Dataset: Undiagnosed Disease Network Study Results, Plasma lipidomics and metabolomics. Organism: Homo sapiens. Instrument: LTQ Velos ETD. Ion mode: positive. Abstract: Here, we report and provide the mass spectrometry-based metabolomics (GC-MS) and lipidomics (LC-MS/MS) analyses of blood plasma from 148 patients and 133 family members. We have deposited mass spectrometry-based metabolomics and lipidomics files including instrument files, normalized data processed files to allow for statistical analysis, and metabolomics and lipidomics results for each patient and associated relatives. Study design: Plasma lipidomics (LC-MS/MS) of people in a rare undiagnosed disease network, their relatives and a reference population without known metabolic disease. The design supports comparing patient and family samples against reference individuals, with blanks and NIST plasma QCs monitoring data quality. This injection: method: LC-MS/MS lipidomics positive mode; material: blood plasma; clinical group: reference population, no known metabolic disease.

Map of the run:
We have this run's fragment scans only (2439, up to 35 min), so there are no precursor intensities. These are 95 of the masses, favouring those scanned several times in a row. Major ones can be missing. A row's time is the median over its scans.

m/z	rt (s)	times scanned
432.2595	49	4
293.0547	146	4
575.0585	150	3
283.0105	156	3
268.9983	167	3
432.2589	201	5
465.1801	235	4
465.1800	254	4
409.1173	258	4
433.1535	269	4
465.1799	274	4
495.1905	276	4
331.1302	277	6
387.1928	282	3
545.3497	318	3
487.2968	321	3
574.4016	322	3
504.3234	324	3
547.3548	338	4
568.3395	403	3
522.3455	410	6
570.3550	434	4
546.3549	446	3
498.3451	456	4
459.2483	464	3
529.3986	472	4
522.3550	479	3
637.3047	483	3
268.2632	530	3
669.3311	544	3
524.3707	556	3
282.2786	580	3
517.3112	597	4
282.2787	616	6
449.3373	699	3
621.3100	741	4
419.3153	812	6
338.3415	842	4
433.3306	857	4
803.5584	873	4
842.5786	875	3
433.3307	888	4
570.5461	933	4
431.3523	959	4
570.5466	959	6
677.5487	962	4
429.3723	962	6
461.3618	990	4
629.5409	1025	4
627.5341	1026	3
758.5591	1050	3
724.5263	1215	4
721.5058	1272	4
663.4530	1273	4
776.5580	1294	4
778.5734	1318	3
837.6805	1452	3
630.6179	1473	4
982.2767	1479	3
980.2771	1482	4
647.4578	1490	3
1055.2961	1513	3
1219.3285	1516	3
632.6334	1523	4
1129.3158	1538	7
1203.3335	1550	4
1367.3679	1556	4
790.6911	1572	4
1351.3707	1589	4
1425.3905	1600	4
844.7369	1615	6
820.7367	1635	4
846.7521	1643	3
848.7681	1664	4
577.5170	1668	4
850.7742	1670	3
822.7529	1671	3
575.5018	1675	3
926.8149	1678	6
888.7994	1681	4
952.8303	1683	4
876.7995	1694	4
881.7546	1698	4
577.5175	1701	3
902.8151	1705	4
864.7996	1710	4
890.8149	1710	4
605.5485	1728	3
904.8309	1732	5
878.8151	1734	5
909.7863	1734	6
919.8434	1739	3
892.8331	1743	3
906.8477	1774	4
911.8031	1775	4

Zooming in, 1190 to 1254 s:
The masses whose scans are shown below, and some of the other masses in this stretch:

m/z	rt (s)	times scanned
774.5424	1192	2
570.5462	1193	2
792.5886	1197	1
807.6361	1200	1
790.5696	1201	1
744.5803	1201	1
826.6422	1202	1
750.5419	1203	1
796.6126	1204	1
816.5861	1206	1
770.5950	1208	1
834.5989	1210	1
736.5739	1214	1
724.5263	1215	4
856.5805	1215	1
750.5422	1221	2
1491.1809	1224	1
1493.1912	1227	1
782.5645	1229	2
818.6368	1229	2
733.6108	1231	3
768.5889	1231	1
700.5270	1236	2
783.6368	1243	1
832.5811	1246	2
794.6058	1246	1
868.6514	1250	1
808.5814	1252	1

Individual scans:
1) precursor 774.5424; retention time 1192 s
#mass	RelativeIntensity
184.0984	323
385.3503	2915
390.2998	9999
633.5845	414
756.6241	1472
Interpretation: Ion formula probably C45H77NO7P+. A better scan would help confirm this.
Assigned peaks: 390.2998: C24H40NO3+

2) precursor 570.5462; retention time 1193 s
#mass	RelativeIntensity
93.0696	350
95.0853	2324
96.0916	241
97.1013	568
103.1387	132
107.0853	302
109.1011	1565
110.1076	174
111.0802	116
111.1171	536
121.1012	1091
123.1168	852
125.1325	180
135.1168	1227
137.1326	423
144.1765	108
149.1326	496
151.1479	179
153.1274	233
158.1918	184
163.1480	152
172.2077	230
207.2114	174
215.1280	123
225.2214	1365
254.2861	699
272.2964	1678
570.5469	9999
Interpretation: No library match. No confident formula. By mass alone: 163.1480 C12H19+, 153.1274 C10H17O+, 151.1479 C11H19+, 149.1326 C11H17+, 137.1326 C10H17+, 135.1168 C10H15+, 125.1325 C9H17+, 123.1168 C9H15+, 121.1012 C9H13+, 111.1171 C8H15+, 109.1011 C8H13+, 107.0853 C8H11+, 97.1013 C7H13+, 95.0853 C7H11+, 93.0696 C7H9+.

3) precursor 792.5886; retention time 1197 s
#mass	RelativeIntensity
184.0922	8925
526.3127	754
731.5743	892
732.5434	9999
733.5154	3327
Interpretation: The ion is C46H83NO7P+. Likely class: Glycerophospholipids. A better scan would help confirm this.
Assigned peaks: 731.5743: C45H80O5P+ (CH3NO2 lost); 732.5434: C44H77O6P+•; 733.5154: C43H74O7P+ (C3H9N lost)

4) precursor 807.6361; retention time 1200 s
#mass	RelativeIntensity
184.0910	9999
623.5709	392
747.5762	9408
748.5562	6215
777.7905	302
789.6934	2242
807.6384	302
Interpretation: Ion formula probably C47H88N2O6P+. A better scan would help confirm this.

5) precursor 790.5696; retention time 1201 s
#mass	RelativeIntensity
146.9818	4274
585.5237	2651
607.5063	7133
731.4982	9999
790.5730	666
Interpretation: Likely formula C44H82NO7P ([M+Na]+, ion C44H82NNaO7P+). Likely class: Glycerophospholipids.
Assigned peaks: 146.9818: C2H5NaO4P+; 731.4982: C41H73NaO7P+ (C3H9N lost); 790.5730: precursor

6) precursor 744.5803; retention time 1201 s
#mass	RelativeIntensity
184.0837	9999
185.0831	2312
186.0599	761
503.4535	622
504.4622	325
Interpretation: Ion formula probably C42H81NO7P+. The selected precursor is its M+2 isotope peak.

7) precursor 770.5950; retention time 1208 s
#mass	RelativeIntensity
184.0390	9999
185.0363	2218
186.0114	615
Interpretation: Ion formula probably C44H83NO7P+. The selected precursor is its M+2 isotope peak.

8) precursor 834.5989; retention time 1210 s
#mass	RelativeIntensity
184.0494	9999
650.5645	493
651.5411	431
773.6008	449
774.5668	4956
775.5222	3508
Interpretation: Ion formula probably C48H85NO8P+. Likely class: Glycerophospholipids. A better scan would help confirm this.

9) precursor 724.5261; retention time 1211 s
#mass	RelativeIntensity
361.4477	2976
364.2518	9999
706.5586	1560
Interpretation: Ion formula probably C41H75NO7P+. Likely class: Glycerophospholipids.

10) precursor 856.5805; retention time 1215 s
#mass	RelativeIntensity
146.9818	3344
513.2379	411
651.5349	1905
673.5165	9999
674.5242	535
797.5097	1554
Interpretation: A weak lead: PC 40:6, C48H84NO8P, [M+Na]+.
Assigned peaks: 146.9818: C2H5NaO4P+; 513.2379: C27H39NaO6P+; 651.5349: C43H71O4+; 797.5097: C45H75NaO8P+ (C3H9N lost)

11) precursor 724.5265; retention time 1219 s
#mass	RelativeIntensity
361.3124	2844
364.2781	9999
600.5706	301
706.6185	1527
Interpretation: Ion formula probably C41H75NO7P+. A better scan would help confirm this.

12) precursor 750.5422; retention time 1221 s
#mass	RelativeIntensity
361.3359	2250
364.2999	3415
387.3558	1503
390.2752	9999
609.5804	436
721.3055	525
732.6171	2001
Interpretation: The ion is C43H77NO7P+. Likely class: Glycerophospholipids. A better scan would help confirm this.
Assigned peaks: 364.2999: C26H38N+; 390.2752: C20H41NO4P+

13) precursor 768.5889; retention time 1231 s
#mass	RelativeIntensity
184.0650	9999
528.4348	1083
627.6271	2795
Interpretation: Likely the lipid PC 36:2 (C44H84NO8P, [M+H-H2O]+).

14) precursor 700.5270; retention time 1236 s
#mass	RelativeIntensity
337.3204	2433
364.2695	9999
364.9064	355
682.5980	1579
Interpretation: The ion is C39H75NO7P+. A better scan would help confirm this.

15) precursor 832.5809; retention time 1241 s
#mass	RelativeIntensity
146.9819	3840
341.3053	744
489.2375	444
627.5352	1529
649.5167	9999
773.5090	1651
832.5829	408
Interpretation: A weak lead: PC 38:4, C46H84NO8P, [M+Na]+.
Assigned peaks: 146.9819: C2H5NaO4P+; 341.3053: C21H41O3+; 489.2375: C25H39NaO6P+; 627.5352: C41H71O4+; 773.5090: C43H75NaO8P+ (C3H9N lost); 832.5829: precursor

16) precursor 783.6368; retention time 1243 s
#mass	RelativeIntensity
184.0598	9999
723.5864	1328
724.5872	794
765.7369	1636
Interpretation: Ion formula probably C45H88N2O6P+. A better scan would help confirm this.

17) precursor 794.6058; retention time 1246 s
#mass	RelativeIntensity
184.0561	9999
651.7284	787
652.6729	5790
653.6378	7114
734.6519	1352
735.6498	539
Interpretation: Ion formula probably C46H85NO7P+. A better scan would help confirm this.

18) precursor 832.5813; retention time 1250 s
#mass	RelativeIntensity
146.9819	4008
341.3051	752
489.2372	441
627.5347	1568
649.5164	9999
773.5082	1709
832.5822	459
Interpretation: A weak lead: PC 38:4, C46H84NO8P, [M+Na]+.
Assigned peaks: 146.9819: C2H5NaO4P+; 341.3051: C21H41O3+; 489.2372: C25H39NaO6P+; 773.5082: C43H75NaO8P+ (C3H9N lost); 832.5822: precursor

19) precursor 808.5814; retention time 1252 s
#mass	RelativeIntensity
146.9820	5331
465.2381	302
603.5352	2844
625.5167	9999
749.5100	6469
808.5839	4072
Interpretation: Ion formula probably C44H84NNaO8P+. Likely class: Glycerophospholipids.
Assigned peaks: 146.9820: C2H5NaO4P+; 603.5352: C39H71O4+; 749.5100: C41H75NaO8P+ (C3H9N lost); 808.5839: precursor

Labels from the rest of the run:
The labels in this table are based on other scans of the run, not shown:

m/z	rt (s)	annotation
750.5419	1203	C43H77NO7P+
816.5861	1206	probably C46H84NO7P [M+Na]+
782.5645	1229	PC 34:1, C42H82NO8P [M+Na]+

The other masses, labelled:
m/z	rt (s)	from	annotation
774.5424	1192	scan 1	tentatively C45H77NO7P+
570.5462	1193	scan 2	not assigned
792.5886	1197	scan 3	probably C46H83NO7P+
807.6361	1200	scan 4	tentatively C47H88N2O6P+
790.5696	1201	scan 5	probably C44H82NO7P [M+Na]+
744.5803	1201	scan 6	perhaps an isotope peak of C42H81NO7P+
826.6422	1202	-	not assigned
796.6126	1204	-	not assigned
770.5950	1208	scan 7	perhaps an isotope peak of C44H83NO7P+
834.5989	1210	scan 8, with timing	probably [M+H]+ of the molecule that gives 856.5805 (tentatively PC 40:6)
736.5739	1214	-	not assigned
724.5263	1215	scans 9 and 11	tentatively C41H75NO7P+
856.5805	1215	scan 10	tentatively PC 40:6, C48H84NO8P [M+Na]+
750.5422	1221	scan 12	probably C43H77NO7P+
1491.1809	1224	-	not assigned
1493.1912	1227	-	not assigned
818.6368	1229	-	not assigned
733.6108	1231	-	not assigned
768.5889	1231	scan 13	likely PC 36:2, C44H84NO8P [M+H-H2O]+
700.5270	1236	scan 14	probably C39H75NO7P+
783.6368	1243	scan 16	tentatively C45H88N2O6P+
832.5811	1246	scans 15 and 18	tentatively PC 38:4, C46H84NO8P [M+Na]+
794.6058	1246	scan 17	tentatively C46H85NO7P+
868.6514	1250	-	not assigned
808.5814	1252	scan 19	tentatively C44H84NNaO8P+

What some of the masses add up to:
- At 1215 s, 2 masses probably come from one molecule, tentatively PC 40:6 (C48H84NO8P): 856.5805 [M+Na]+ and 834.5989 [M+H]+.